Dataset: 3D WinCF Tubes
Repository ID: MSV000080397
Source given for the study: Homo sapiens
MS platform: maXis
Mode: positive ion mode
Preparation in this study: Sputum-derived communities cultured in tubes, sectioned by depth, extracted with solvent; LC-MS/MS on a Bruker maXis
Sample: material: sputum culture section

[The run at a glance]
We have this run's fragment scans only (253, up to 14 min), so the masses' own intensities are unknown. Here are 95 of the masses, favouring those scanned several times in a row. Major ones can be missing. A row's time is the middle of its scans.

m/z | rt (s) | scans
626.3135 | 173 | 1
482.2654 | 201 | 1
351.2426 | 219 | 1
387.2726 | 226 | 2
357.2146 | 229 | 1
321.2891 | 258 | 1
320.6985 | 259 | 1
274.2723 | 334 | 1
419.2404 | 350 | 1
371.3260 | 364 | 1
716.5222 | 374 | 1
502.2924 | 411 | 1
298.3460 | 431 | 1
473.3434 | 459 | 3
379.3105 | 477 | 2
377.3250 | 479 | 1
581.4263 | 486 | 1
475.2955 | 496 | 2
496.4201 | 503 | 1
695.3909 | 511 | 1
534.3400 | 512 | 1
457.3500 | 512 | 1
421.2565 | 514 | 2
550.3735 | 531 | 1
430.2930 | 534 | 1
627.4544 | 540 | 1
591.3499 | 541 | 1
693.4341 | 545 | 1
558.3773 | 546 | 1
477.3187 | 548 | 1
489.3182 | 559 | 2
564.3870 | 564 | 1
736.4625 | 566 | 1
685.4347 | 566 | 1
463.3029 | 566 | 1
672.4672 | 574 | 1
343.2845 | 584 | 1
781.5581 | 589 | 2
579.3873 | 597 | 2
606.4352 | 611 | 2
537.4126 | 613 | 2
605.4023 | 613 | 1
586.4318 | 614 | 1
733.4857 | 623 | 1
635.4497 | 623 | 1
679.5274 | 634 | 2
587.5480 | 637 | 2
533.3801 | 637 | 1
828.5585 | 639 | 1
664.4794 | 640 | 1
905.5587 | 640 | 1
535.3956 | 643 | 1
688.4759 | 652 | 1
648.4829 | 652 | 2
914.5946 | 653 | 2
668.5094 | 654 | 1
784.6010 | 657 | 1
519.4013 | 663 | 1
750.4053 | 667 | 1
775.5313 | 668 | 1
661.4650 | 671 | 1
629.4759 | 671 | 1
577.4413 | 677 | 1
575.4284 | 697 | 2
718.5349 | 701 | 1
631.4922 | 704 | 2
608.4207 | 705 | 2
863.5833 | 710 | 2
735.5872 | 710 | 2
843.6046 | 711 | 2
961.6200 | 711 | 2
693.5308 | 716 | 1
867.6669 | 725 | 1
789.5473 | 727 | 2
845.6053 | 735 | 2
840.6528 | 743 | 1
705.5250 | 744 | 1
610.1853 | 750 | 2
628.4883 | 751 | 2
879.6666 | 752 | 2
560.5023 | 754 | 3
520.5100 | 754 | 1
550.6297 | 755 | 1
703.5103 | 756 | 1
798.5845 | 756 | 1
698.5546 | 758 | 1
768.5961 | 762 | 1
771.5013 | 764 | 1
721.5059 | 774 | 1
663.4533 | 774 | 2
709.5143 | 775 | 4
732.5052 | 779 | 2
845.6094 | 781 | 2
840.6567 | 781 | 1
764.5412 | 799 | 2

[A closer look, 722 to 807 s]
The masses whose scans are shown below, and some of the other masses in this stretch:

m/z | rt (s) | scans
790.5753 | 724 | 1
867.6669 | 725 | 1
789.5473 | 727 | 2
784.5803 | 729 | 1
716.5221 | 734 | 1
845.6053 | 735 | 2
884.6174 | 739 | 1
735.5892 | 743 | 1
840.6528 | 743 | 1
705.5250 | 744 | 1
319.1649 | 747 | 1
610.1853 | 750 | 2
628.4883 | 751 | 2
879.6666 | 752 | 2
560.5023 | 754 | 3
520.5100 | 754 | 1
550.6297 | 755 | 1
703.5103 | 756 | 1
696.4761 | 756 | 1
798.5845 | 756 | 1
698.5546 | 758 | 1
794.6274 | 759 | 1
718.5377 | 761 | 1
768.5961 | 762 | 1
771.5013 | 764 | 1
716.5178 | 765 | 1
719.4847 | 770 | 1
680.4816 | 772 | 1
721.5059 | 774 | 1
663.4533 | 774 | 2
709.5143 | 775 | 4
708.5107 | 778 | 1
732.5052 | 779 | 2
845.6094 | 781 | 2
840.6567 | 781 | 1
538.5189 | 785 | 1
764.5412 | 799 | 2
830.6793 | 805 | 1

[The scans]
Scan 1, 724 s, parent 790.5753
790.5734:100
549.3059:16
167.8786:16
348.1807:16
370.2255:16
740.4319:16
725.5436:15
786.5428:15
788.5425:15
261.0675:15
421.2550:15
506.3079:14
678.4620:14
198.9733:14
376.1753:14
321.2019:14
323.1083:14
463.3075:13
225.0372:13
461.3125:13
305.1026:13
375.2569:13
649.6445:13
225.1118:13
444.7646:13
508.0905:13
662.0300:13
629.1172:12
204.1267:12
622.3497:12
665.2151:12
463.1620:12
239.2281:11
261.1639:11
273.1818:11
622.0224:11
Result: Assigned product ions: 725.5436 C42H78O7P+, 261.1639 C20H21+, 225.1118 C12H17O4+. ether phosphatidylcholine; PC O-38:7; C46H80NO7P; [M+H]+.

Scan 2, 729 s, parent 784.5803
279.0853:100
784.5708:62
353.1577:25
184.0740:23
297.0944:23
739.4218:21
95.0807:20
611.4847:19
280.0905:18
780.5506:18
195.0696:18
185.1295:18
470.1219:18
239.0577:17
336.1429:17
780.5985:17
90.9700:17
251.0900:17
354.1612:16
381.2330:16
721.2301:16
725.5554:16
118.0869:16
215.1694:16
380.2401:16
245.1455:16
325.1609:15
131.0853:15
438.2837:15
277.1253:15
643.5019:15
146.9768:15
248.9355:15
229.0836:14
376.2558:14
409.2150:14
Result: Fragments with one fitting formula: 131.0853 C10H11+, 118.0869 C5H12NO2+. Formula: undetermined. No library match.

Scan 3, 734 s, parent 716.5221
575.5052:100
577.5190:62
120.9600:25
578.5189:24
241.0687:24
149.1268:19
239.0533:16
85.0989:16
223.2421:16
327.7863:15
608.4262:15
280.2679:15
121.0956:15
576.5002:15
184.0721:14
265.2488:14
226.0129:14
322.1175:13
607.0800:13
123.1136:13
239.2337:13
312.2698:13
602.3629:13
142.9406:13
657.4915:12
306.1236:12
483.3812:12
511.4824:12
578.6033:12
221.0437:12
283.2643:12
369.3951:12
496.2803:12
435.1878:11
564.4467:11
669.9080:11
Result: Precursor loses C2H8NO4P to 575.5052. Assigned product ions: 577.5190 C37H69O4+, 575.5052 C37H67O4+, 223.2421 C16H31+. Ion formula probably C39H75NO8P+.

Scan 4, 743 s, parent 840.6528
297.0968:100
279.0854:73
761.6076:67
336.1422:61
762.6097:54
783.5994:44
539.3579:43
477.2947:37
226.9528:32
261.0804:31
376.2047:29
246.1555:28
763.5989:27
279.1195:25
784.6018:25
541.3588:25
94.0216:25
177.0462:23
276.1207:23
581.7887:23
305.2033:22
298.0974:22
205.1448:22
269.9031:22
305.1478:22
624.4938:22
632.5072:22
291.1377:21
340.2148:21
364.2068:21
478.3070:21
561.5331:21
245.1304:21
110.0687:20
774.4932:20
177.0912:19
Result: Ion formula probably C48H90NO10+. This scan alone may not settle the call. (p = 0.63)

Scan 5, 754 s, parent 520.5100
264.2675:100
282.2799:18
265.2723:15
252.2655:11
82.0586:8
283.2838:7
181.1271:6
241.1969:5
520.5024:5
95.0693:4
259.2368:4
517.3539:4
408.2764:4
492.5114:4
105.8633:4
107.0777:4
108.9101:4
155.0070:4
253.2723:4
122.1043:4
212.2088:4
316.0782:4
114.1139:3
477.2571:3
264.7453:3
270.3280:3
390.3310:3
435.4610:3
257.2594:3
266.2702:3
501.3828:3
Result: Assigned product ions: 492.5114 C33H66NO+, 282.2799 C18H36NO+, 264.2675 C18H34N+. Level 3: Cer 18:1;O2/16:0 | C34H67NO3 | [M+H-H2O]+.

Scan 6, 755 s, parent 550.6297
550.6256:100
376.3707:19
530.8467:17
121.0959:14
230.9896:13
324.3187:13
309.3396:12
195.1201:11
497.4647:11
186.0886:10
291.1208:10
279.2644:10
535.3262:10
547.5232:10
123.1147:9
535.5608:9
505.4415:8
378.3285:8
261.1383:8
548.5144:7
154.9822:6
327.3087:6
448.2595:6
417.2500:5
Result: Ion formula probably C38H80N+. This scan alone may not settle the call. Much of the strong signal is not assigned to this ion.

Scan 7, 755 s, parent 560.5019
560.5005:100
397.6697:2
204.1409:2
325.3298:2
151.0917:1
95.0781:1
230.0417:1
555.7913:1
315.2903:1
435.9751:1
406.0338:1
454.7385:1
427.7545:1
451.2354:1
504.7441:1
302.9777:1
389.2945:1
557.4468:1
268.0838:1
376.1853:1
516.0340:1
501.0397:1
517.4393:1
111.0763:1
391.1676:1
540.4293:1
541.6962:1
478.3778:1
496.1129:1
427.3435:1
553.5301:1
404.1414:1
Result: Composition C34H67NNaO3+; not identified further. This ion alone may not settle the call.

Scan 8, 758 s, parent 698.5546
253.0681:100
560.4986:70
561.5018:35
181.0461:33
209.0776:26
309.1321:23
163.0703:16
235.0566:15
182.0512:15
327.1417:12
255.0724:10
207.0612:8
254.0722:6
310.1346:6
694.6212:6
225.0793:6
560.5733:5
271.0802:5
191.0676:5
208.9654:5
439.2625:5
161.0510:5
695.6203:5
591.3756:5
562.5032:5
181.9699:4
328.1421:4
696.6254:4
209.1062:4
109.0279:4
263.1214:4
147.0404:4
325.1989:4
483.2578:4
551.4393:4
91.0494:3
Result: Ion formula probably C40H76NO8+. (p = 0.69)

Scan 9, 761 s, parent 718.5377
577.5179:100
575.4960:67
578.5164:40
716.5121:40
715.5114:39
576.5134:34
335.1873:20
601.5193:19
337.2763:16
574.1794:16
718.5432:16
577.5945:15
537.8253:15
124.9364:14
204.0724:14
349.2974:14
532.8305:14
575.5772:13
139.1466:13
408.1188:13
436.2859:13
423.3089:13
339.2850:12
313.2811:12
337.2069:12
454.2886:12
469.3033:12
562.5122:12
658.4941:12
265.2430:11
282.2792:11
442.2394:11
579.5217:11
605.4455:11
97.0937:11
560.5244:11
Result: Assigned ions: 577.5179 C37H69O4+, 454.2886 C21H45NO7P+, 423.3089 C25H43O5+, 139.1466 C10H19+. Fragments are those of a phosphatidylethanolamine. Mass fits PE 34:1, C39H76NO8P, as [M+H]+.

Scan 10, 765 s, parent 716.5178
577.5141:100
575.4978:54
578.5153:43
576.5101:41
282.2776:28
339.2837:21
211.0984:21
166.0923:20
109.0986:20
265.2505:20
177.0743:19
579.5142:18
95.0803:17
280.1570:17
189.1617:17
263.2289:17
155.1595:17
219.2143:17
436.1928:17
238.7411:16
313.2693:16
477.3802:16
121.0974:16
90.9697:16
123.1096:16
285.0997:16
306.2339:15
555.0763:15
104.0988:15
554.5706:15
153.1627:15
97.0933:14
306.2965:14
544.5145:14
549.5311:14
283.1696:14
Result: Fragment formulas: 577.5141 C37H69O4+, 576.5101 C33H71NO4P+, 282.2776 C18H36NO+, 265.2505 C18H33O+. Lipid: PE 34:2 (C39H74NO8P, [M+H]+).

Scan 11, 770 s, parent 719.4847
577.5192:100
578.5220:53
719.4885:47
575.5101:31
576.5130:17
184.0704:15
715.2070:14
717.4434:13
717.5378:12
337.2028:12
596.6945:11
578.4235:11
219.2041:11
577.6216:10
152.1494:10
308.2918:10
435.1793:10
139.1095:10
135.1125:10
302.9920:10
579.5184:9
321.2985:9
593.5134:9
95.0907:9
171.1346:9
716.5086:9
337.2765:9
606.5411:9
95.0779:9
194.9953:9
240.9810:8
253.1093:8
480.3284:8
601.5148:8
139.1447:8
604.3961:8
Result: Ion formula probably C40H72KO8+. This ion alone may not settle the call. (p = 0.51)

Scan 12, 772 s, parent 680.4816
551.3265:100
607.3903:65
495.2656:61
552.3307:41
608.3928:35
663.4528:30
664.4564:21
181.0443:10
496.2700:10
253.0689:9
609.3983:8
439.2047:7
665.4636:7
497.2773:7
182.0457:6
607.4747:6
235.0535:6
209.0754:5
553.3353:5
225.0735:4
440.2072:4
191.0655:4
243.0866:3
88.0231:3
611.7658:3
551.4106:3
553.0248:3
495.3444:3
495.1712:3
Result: Precursor loses NH3 to 663.4528. Fragment formulas: 607.3903 C38H56O4P+, 551.3265 C34H48O4P+, 495.2656 C30H40O4P+. [M+NH4]+ of C42H63O4P, probably Tris(2,4-di-tert-butylphenyl)phosphate, CC(C)(C)c1ccc(OP(=O)(Oc2ccc(C(C)(C)C)cc2C(C)(C)C)Oc2ccc(C(C)(C)C)cc2C(C)(C)C)c(C(C)(C)C)c1. (p = 0.78). Class: Organic phosphoric acids and derivatives.
Possible structures for C42H63O4P [M+NH4]+ (probability):
Tris(2,4-di-tert-butylphenyl)phosphate, CC(C)(C)c1ccc(OP(=O)(Oc2ccc(C(C)(C)C)cc2C(C)(C)C)Oc2ccc(C(C)(C)C)cc2C(C)(C)C)c(C(C)(C)C)c1: 0.78
other: 0.22

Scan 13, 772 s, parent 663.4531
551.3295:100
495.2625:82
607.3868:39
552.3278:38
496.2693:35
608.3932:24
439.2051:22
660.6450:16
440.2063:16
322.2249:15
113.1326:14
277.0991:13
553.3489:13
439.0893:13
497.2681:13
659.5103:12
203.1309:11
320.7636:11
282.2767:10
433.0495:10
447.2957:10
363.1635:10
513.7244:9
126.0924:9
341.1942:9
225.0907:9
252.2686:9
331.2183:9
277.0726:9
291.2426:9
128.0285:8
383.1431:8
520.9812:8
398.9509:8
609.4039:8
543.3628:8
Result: Appears at about the same time as scan 12, and the two masses fit one molecule, C42H63O4P, as [M+NH4]+ there and [M+H]+ here. Neutral losses: C4H8 (butene) to 607.3868. C42H63O4P, [M+H]+: Tris(2,4-di-tert-butylphenyl)phosphate or an isomer (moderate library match). CC(C)(C)c1ccc(OP(=O)(Oc2ccc(C(C)(C)C)cc2C(C)(C)C)Oc2ccc(C(C)(C)C)cc2C(C)(C)C)c(C(C)(C)C)c1. Belongs to Organic acids and derivatives / Organic phosphoric acids and derivatives.

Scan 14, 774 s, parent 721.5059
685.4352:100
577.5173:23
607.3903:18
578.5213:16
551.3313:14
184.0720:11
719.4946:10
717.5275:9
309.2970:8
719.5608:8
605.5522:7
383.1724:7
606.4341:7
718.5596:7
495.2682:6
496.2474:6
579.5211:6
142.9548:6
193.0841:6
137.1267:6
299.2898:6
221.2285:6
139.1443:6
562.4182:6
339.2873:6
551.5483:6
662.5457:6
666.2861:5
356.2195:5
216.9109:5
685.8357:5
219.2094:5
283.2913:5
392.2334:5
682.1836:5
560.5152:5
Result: Ion formula probably C44H70N2O4P+. This ion alone may not settle the call. Much of the strong signal is not assigned to this ion.

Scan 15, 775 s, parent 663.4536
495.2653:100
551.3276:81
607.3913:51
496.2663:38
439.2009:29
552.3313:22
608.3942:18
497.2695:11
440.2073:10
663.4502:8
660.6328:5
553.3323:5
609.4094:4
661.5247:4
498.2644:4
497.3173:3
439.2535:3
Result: Appears at about the same time as scan 12, and together they fit one molecule, C42H63O4P, as [M+NH4]+ there and [M+H]+ here. Fragments: 607.3913 C38H56O4P+, 551.3276 C34H48O4P+, 495.2653 C30H40O4P+. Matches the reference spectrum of Tris(2,4-di-tert-butylphenyl)phosphate. Formula C42H63O4P, ion [M+H]+, structure CC(C)(C)c1ccc(OP(=O)(Oc2ccc(C(C)(C)C)cc2C(C)(C)C)Oc2ccc(C(C)(C)C)cc2C(C)(C)C)c(C(C)(C)C)c1. Compound class: Organic acids and derivatives / Organic phosphoric acids and derivatives.

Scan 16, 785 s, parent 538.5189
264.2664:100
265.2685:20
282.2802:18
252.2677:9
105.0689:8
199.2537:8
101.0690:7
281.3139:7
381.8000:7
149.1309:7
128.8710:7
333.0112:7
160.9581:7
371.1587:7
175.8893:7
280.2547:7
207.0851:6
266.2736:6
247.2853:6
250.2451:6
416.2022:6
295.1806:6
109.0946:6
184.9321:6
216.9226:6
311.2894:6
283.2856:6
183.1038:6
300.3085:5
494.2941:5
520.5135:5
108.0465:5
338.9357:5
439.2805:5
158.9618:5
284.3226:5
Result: Assigned ions: 282.2802 C18H36NO+, 264.2664 C18H34N+, 252.2677 C17H34N+, 105.0689 C8H9+. [M+H]+ of Cer 18:1;O2/16:0, C34H67NO3 (rule-based lipid annotation).

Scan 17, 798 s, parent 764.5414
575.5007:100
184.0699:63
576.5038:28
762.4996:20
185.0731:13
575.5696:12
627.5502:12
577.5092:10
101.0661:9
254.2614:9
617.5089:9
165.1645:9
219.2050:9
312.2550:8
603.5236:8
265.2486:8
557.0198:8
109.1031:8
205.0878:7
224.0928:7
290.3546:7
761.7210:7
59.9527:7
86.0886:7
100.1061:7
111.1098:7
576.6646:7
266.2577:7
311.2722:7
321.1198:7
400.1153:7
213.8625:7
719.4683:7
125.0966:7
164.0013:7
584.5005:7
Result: Assigned ions: 575.5007 C37H67O4+, 312.2550 C18H34NO3+, 165.1645 C12H21+. PG 34:2, C40H75O10P, [M+NH4]+; phosphatidylglycerol (or its isomer BMP) by its class-specific fragments.

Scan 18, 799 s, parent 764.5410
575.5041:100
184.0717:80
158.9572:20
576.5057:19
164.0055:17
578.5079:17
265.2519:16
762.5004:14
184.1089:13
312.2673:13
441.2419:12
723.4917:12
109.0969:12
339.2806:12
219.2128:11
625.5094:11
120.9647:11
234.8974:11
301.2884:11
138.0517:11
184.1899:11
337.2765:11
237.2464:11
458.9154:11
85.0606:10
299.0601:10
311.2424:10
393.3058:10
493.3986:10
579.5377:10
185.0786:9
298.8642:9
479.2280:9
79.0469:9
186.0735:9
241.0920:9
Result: Assigned ions: 575.5041 C37H67O4+, 184.0717 C5H15NO4P+. Ion formula probably C40H79NO10P+. (p = 0.83) Class: Glycerophospholipids.

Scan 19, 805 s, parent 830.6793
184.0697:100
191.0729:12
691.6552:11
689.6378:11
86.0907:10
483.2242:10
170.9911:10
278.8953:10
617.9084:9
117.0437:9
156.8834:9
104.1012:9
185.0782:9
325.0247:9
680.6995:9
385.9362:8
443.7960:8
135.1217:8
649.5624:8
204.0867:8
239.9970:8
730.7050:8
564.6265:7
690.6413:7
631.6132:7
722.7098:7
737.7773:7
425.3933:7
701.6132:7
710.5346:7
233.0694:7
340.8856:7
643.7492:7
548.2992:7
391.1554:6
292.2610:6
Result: Ion formula probably C47H94N2O7P+. The selected precursor is its M+1 isotope peak.

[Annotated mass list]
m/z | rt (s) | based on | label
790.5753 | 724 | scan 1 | PC O-38:7, C46H80NO7P [M+H]+
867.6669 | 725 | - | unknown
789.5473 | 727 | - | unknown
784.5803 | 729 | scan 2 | unknown
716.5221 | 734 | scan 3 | tentatively C39H75NO8P+
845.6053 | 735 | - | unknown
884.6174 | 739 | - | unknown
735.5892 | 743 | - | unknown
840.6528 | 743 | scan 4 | tentatively C48H90NO10+
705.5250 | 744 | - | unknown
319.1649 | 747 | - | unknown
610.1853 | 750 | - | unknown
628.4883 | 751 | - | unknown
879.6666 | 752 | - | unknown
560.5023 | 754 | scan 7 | probably C34H67NNaO3+
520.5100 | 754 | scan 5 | Cer 18:1;O2/16:0, C34H67NO3 [M+H-H2O]+
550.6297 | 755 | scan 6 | tentatively C38H80N+ (the spectrum may be mixed)
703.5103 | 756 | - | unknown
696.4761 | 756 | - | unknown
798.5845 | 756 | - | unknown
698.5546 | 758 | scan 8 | tentatively C40H76NO8+
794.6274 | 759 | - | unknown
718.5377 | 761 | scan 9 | PE 34:1, C39H76NO8P [M+H]+
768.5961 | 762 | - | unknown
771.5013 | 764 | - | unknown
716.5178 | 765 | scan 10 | PE 34:2, C39H74NO8P [M+H]+
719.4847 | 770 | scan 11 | tentatively C40H72KO8+
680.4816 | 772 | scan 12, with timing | probably [M+NH4]+ of the molecule that gives 663.4533 (putatively Tris(2,4-di-tert-butylphenyl)phosphate), usually a lab contaminant
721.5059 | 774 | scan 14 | tentatively C44H70N2O4P+ (the spectrum may be mixed)
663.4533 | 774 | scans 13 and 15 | putatively Tris(2,4-di-tert-butylphenyl)phosphate, C42H63O4P [M+H]+, usually a lab contaminant
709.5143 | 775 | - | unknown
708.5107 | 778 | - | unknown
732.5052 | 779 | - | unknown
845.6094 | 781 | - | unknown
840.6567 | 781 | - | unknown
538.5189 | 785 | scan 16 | Cer 18:1;O2/16:0, C34H67NO3 [M+H]+
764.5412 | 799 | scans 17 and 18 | PG 34:2 or its isomer BMP, C40H75O10P [M+NH4]+
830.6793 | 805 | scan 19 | perhaps an isotope peak of C47H94N2O7P+

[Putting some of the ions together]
- At 774 s, 2 masses probably come from one molecule, putatively Tris(2,4-di-tert-butylphenyl)phosphate (C42H63O4P), usually a lab contaminant: 663.4533 [M+H]+ and 680.4816 [M+NH4]+.